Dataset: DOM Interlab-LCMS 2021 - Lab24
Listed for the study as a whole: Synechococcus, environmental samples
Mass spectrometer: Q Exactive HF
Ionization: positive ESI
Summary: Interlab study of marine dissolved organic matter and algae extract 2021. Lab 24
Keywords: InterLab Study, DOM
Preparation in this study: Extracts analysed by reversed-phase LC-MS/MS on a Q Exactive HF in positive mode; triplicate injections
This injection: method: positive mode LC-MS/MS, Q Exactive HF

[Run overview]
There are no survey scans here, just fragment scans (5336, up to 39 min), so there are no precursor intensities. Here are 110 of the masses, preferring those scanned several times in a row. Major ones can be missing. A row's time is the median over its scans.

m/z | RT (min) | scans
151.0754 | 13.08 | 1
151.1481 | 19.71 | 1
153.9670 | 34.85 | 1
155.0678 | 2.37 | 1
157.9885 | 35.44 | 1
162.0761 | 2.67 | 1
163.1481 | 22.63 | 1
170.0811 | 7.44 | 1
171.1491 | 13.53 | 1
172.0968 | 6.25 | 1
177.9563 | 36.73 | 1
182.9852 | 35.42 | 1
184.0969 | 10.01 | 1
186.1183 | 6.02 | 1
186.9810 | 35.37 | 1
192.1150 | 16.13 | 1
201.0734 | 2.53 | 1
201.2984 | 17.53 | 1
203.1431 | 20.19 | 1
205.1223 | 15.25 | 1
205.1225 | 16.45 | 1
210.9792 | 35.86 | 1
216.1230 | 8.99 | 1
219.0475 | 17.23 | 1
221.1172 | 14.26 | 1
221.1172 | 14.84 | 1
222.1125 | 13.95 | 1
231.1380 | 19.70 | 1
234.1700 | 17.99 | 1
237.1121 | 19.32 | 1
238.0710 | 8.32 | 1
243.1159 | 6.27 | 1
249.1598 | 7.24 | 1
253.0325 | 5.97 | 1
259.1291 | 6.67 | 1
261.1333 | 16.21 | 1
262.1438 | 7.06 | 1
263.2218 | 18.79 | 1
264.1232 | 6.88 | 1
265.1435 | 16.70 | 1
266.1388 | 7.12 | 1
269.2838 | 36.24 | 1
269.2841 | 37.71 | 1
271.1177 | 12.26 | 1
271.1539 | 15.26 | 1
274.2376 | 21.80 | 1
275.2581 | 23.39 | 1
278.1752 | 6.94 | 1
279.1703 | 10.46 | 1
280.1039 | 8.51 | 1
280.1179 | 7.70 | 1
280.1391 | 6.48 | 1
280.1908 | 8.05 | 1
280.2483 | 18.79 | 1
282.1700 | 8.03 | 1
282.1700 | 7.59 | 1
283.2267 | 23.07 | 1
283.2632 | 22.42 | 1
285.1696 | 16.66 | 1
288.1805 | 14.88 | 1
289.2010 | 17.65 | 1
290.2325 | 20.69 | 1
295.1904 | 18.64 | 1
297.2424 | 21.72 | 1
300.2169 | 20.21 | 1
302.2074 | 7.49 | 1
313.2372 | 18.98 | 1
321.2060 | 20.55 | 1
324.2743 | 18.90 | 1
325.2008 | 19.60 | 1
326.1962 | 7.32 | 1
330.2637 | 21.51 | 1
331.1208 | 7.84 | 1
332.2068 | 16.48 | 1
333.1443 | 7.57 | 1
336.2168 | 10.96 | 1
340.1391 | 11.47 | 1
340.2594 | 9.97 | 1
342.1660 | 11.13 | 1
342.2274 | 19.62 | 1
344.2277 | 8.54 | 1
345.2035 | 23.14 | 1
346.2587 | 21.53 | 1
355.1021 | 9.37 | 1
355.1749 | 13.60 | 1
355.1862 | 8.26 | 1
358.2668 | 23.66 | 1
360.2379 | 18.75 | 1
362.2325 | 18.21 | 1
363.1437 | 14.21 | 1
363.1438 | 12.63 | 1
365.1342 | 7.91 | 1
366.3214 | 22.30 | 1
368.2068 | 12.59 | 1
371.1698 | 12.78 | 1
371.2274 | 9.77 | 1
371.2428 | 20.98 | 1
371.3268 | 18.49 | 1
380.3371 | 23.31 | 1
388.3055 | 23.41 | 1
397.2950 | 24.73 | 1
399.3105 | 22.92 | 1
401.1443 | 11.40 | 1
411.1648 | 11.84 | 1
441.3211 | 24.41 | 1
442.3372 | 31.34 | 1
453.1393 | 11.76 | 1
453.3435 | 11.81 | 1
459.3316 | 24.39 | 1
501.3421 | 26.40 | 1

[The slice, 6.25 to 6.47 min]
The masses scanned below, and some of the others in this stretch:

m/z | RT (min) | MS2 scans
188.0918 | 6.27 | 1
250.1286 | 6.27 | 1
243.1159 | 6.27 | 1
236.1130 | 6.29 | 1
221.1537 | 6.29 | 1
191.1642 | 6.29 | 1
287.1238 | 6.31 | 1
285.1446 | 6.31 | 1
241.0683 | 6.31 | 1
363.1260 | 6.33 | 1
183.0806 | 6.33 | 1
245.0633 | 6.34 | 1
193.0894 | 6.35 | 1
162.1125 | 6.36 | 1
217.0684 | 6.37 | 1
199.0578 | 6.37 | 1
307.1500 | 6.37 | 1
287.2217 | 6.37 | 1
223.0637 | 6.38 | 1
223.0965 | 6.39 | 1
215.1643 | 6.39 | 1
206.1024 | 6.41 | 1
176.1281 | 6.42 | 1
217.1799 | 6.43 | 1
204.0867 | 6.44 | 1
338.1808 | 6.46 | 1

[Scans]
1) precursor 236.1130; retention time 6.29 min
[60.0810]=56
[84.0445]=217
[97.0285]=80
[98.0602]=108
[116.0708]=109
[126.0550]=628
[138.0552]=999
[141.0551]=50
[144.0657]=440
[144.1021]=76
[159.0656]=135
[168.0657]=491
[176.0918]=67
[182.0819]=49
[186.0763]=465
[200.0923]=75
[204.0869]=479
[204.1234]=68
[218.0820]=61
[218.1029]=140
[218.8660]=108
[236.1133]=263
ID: Likely Methyl 2-acetamido-2-deoxy-glucopyranoside, COC1OC(CO)C(O)C(O)C1NC(C)=O or a close isomer (C9H17NO6, [M+H]+).
Annotated peaks:
- 236.1133 = C9H18NO6+ precursor
- 218.1029 = C9H16NO5+
- 204.0869 = C8H14NO5+
- 200.0923 = C9H14NO4+
- 186.0763 = C8H12NO4+
- 182.0819 = C9H12NO3+
- 176.0918 = C7H14NO4+
- 168.0657 = C8H10NO3+
- 159.0656 = C7H11O4+
- 144.1021 = C7H14NO2+
- 144.0657 = C6H10NO3+
- 141.0551 = C7H9O3+
- 138.0552 = C7H8NO2+
- 126.0550 = C6H8NO2+
- 116.0708 = C5H10NO2+
- 98.0602 = C5H8NO+
- 97.0285 = C5H5O2+
- 84.0445 = C4H6NO+
- 60.0810 = C3H10N+

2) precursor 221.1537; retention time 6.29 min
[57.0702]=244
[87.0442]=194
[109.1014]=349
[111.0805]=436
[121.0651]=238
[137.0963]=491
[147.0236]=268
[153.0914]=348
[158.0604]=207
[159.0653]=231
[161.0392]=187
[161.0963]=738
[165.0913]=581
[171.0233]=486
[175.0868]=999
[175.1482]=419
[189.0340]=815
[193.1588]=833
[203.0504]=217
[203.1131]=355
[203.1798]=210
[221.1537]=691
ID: Likely formula C14H20O2 ([M+H]+, ion C14H21O2+).
Annotated peaks:
- 221.1537 = C14H21O2+ precursor
- 193.1588 = C13H21O+
- 175.1482 = C13H19+
- 165.0913 = C10H13O2+
- 161.0963 = C11H13O+
- 153.0914 = C9H13O2+
- 137.0963 = C9H13O+
- 121.0651 = C8H9O+
- 111.0805 = C7H11O+
- 109.1014 = C8H13+
- 87.0442 = C4H7O2+
- 57.0702 = C4H9+

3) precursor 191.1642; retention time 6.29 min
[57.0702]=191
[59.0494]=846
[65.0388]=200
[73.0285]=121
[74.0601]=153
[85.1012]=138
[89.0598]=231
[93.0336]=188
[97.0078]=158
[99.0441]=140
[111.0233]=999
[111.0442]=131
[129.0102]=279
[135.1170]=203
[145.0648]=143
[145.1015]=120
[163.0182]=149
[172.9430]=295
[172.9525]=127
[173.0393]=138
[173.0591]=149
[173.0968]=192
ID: Likely formula C10H22O3 ([M+H]+, ion C10H23O3+).

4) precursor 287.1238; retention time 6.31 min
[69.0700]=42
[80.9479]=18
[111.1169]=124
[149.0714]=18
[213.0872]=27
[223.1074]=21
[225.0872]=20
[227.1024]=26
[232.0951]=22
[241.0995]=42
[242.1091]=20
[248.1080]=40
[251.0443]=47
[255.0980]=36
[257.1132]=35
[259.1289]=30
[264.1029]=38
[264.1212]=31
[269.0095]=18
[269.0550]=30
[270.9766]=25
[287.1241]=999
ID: Precursor loses CO to 259.1289, CH2O to 257.1132, CH4O to 255.0980, C2H4O2 to 227.1024. By mass alone: 111.1169 C8H15+, 69.0700 C5H9+.

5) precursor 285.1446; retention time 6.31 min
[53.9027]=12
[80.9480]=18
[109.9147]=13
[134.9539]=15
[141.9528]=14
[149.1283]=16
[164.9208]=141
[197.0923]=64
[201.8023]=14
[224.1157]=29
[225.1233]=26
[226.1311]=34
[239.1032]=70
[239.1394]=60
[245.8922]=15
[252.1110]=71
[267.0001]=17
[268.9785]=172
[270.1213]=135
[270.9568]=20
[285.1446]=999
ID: Tentative composition C13H21N2O5+.
Annotated peaks:
- 285.1446 = C13H21N2O5+ precursor
- 270.1213 = C12H18N2O5+•
- 252.1110 = C12H16N2O4+•
- 239.1394 = C12H19N2O3+
- 239.1032 = C11H15N2O4+
- 226.1311 = C11H18N2O3+•
- 225.1233 = C11H17N2O3+
- 224.1157 = C11H16N2O3+•
- 197.0923 = C9H13N2O3+
- 149.1283 = C6H17N2O2+

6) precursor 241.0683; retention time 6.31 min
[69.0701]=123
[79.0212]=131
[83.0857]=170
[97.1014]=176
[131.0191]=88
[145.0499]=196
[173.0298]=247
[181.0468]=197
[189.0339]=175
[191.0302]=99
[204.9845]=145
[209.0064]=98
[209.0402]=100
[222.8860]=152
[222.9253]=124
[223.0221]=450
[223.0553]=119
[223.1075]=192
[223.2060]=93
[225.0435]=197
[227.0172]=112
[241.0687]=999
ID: The ion is C9H14NaO6+. This scan alone may not settle the call.

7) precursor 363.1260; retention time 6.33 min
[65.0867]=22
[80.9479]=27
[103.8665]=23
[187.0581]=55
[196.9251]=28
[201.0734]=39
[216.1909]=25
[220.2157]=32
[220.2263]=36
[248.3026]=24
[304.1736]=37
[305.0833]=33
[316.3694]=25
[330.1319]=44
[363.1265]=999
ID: Tentative composition C13H24NaO10+. This scan alone may not settle the call.

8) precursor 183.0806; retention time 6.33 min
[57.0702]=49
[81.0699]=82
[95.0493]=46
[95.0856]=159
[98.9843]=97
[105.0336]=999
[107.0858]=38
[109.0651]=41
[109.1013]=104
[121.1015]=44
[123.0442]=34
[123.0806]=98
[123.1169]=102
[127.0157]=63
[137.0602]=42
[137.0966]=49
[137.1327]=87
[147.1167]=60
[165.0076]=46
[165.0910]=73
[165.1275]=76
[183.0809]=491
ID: Tentatively Benzophenone, O=C(c1ccccc1)c1ccccc1 or a related isomer (C13H10O, [M+H]+).
Annotated peaks:
- 183.0809 = C13H11O+ precursor
- 105.0336 = C7H5O+
- 95.0493 = C6H7O+
Possible structures for C13H10O [M+H]+ (probability):
- 0.25 Benzophenone, O=C(c1ccccc1)c1ccccc1
- 0.75 something else

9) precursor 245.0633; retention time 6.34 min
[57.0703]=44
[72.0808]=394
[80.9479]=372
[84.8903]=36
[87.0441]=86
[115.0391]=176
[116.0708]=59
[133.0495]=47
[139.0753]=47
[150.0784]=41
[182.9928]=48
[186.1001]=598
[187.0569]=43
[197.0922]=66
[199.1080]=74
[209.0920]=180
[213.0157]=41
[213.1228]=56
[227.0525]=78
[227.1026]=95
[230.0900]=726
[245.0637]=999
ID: Precursor loses H2O to 227.0525. By mass alone: 133.0495 C5H9O4+, 115.0391 C5H7O3+, 87.0441 C4H7O2+, 57.0703 C4H9+.

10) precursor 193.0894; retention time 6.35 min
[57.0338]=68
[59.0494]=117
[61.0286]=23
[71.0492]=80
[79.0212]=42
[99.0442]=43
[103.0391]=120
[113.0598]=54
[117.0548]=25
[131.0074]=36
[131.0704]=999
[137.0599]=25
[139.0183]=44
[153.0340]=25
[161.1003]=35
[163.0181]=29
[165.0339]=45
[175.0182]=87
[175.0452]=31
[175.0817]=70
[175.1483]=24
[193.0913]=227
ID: Tentative composition C8H17O3S+.
Annotated peaks:
- 193.0913 = C8H17O3S+ precursor
- 131.0704 = C6H11O3+
- 113.0598 = C6H9O2+
- 103.0391 = C4H7O3+
- 99.0442 = C5H7O2+
- 79.0212 = C2H7OS+
- 71.0492 = C4H7O+
- 59.0494 = C3H7O+
- 57.0338 = C3H5O+

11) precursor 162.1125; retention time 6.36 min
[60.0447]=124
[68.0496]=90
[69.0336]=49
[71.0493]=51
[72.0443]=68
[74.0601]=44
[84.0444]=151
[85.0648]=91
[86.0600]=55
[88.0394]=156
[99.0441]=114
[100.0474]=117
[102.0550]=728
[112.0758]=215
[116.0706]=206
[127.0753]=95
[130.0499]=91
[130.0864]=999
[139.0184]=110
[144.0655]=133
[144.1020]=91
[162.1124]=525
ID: The ion is C7H16NO3+.
Annotated peaks:
- 162.1124 = C7H16NO3+ precursor
- 144.1020 = C7H14NO2+
- 130.0864 = C6H12NO2+
- 127.0753 = C7H11O2+
- 116.0706 = C5H10NO2+
- 112.0758 = C6H10NO+
- 102.0550 = C4H8NO2+
- 99.0441 = C5H7O2+
- 88.0394 = C3H6NO2+
- 86.0600 = C4H8NO+
- 85.0648 = C5H9O+
- 84.0444 = C4H6NO+
- 74.0601 = C3H8NO+
- 72.0443 = C3H6NO+
- 71.0493 = C4H7O+
- 69.0336 = C4H5O+
- 68.0496 = C4H6N+
- 60.0447 = C2H6NO+

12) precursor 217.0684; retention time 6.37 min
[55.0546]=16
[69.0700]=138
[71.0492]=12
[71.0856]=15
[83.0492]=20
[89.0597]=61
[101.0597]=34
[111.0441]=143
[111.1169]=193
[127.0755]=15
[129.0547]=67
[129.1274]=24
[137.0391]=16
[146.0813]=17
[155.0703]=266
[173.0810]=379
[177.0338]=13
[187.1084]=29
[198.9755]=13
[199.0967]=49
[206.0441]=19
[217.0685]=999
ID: Tentative composition C7H14NaO6+. This ion alone may not settle the call.

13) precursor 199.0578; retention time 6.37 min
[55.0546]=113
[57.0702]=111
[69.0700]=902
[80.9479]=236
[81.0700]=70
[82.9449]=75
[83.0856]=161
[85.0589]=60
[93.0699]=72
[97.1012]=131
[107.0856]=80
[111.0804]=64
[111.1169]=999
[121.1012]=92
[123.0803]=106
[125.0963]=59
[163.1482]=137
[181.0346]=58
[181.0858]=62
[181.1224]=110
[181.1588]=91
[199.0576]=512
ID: Tentative composition C7H12NaO5+.

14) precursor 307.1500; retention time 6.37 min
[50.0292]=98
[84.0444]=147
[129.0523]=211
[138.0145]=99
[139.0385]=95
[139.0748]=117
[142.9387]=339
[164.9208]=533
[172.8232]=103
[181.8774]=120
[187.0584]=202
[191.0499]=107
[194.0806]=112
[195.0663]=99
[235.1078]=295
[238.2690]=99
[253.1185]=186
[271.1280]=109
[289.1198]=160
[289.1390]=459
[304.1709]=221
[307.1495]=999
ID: Tentative composition C12H23N2O7+. This scan alone may not settle the call.

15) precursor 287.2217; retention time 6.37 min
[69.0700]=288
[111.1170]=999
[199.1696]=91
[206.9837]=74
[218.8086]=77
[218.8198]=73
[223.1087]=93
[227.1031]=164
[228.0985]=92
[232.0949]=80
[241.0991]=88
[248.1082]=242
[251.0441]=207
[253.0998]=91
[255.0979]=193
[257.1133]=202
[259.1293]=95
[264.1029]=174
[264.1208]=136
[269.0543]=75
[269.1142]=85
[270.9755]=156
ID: Tentatively 2,2,4-Trimethyl-1,3-pentadienol diisobutyrate, CC(C)C(=O)OCC(C)(C)C(OC(=O)C(C)C)C(C)C (C16H30O4, [M+H]+).

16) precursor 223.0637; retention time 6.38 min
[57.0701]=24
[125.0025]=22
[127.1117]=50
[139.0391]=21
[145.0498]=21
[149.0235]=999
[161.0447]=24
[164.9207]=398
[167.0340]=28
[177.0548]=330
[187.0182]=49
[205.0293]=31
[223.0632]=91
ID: Likely calcium adduct ion: CaC10H15O3+.

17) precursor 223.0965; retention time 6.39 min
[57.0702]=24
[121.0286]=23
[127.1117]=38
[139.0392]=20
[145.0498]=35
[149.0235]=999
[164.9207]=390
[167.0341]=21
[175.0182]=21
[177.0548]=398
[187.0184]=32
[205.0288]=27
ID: [M+H]+ of C12H14O4, probably Diethyl phthalate, CCOC(=O)c1ccccc1C(=O)OCC.
Annotated peaks:
- 177.0548 = C10H9O3+
- 149.0235 = C8H5O3+
Possible structures for C12H14O4 [M+H]+ (probability):
- 0.76 Diethyl phthalate, CCOC(=O)c1ccccc1C(=O)OCC
- 0.24 something else

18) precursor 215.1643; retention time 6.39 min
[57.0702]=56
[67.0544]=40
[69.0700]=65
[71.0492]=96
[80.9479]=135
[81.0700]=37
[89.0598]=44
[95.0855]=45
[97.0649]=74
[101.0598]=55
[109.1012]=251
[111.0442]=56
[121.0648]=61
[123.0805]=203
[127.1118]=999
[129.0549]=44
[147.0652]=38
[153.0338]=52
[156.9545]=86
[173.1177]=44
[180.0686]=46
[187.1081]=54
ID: Likely formula C12H22O3 ([M+H]+, ion C12H23O3+).
Annotated peaks:
- 173.1177 = C9H17O3+
- 129.0549 = C6H9O3+
- 127.1118 = C8H15O+
- 111.0442 = C6H7O2+
- 109.1012 = C8H13+
- 101.0598 = C5H9O2+
- 97.0649 = C6H9O+
- 95.0855 = C7H11+
- 71.0492 = C4H7O+
- 69.0700 = C5H9+
- 57.0702 = C4H9+

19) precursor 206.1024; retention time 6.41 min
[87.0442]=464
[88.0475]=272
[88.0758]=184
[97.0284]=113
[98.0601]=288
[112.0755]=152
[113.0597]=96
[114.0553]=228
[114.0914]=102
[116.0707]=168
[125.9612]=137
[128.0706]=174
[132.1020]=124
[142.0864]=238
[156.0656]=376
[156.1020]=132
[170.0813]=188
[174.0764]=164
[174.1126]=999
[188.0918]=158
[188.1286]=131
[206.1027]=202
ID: Likely formula C8H15NO5 ([M+H]+, ion C8H16NO5+).
Annotated peaks:
- 206.1027 = C8H16NO5+ precursor
- 188.0918 = C8H14NO4+
- 174.0764 = C7H12NO4+
- 170.0813 = C8H12NO3+
- 156.0656 = C7H10NO3+
- 142.0864 = C7H12NO2+
- 132.1020 = C6H14NO2+
- 128.0706 = C6H10NO2+
- 116.0707 = C5H10NO2+
- 114.0914 = C6H12NO+
- 114.0553 = C5H8NO2+
- 113.0597 = C6H9O2+
- 112.0755 = C6H10NO+
- 98.0601 = C5H8NO+
- 97.0284 = C5H5O2+
- 88.0758 = C4H10NO+
- 87.0442 = C4H7O2+

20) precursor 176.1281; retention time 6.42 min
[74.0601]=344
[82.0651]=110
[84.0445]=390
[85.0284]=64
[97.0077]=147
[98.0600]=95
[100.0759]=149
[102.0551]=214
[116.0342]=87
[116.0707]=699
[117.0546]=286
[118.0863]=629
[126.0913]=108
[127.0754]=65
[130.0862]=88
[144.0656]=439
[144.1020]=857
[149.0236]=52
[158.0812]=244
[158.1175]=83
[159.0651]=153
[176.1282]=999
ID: Likely formula C8H17NO3 ([M+H]+, ion C8H18NO3+).
Annotated peaks:
- 176.1282 = C8H18NO3+ precursor
- 158.1175 = C8H16NO2+
- 144.1020 = C7H14NO2+
- 130.0862 = C6H12NO2+
- 127.0754 = C7H11O2+
- 126.0913 = C7H12NO+
- 118.0863 = C5H12NO2+
- 117.0546 = C5H9O3+
- 116.0707 = C5H10NO2+
- 102.0551 = C4H8NO2+
- 100.0759 = C5H10NO+
- 98.0600 = C5H8NO+
- 85.0284 = C4H5O2+
- 84.0445 = C4H6NO+
- 82.0651 = C5H8N+
- 74.0601 = C3H8NO+

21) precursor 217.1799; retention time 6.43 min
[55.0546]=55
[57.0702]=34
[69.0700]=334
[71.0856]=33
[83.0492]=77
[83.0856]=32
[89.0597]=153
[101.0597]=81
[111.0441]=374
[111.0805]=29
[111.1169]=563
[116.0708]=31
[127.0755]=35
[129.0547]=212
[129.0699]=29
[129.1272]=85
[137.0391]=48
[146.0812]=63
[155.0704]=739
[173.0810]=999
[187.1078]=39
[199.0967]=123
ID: Likely formula C12H24O3 ([M+H]+, ion C12H25O3+).

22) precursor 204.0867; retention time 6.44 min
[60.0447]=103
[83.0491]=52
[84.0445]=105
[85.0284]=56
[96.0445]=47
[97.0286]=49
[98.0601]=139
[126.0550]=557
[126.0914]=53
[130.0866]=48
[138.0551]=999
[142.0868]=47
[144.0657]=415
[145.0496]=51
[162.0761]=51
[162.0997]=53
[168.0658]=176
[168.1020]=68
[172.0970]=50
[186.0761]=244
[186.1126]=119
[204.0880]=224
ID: Likely N-acetylglucosamine, CC(=O)NC1C(O)OC(CO)C(O)C1O or a close isomer (C8H15NO6, [M+H-H2O]+). Class: Organooxygen compounds.
Annotated peaks:
- 204.0880 = C8H14NO5+ precursor
- 186.0761 = C8H12NO4+
- 168.0658 = C8H10NO3+
- 162.0761 = C6H12NO4+
- 145.0496 = C6H9O4+
- 144.0657 = C6H10NO3+
- 142.0868 = C7H12NO2+
- 138.0551 = C7H8NO2+
- 130.0866 = C6H12NO2+
- 126.0914 = C7H12NO+
- 126.0550 = C6H8NO2+
- 98.0601 = C5H8NO+
- 97.0286 = C5H5O2+
- 96.0445 = C5H6NO+
- 85.0284 = C4H5O2+
- 84.0445 = C4H6NO+
- 83.0491 = C5H7O+
- 60.0447 = C2H6NO+
Possible structures for C8H15NO6 [M+H-H2O]+ (probability):
- 0.44 N-acetylglucosamine, CC(=O)NC1C(O)OC(CO)C(O)C1O
- 0.05 N-Acetyl-D-Mannosamine, CC(=O)NC(C=O)C(O)C(O)C(O)CO
- 0.51 something else

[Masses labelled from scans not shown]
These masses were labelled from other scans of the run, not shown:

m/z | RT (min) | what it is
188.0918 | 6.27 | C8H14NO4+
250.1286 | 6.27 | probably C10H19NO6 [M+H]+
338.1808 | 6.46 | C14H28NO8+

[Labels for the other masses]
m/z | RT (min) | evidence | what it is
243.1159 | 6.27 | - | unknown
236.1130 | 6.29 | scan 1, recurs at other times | likely Methyl 2-acetamido-2-deoxy-glucopyranoside or an isomer, C9H17NO6 [M+H]+ (perhaps background, or a peak's tail)
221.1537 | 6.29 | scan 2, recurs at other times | probably C14H20O2 [M+H]+ (perhaps background, or a peak's tail)
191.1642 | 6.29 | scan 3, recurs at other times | probably C10H22O3 [M+H]+ (perhaps background, or a peak's tail)
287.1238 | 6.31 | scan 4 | unknown
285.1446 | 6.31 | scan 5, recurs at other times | tentatively C13H21N2O5+ (perhaps background, or a peak's tail)
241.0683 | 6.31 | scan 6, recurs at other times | probably C9H14NaO6+ (perhaps background, or a peak's tail)
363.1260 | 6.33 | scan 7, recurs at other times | tentatively C13H24NaO10+ (perhaps background, or a peak's tail)
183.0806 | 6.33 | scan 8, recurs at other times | tentatively Benzophenone or an isomer, C13H10O [M+H]+, usually a lab contaminant (perhaps background, or a peak's tail)
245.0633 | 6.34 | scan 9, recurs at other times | unknown (perhaps background, or a peak's tail)
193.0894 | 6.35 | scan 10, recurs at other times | tentatively C8H17O3S+ (perhaps background, or a peak's tail)
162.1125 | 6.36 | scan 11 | C7H16NO3+
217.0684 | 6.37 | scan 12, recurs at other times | tentatively C7H14NaO6+ (perhaps background, or a peak's tail)
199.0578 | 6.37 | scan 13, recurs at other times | tentatively C7H12NaO5+ (perhaps background, or a peak's tail)
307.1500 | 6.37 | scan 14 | tentatively C12H23N2O7+
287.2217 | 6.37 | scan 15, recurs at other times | tentatively 2,2,4-Trimethyl-1,3-pentadienol diisobutyrate, C16H30O4 [M+H]+, usually a lab contaminant (perhaps background, or a peak's tail)
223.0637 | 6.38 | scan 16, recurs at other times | probably a calcium adduct ion (perhaps background, or a peak's tail)
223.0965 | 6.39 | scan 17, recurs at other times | likely Diethyl phthalate, C12H14O4 [M+H]+, usually a lab contaminant (perhaps background, or a peak's tail)
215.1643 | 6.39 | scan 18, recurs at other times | probably C12H22O3 [M+H]+ (perhaps background, or a peak's tail)
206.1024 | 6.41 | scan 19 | probably C8H15NO5 [M+H]+
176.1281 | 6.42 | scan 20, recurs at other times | probably C8H17NO3 [M+H]+ (perhaps background, or a peak's tail)
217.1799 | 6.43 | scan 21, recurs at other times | probably C12H24O3 [M+H]+ (perhaps background, or a peak's tail)
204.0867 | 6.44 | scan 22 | likely N-acetylglucosamine or an isomer, C8H15NO6 [M+H-H2O]+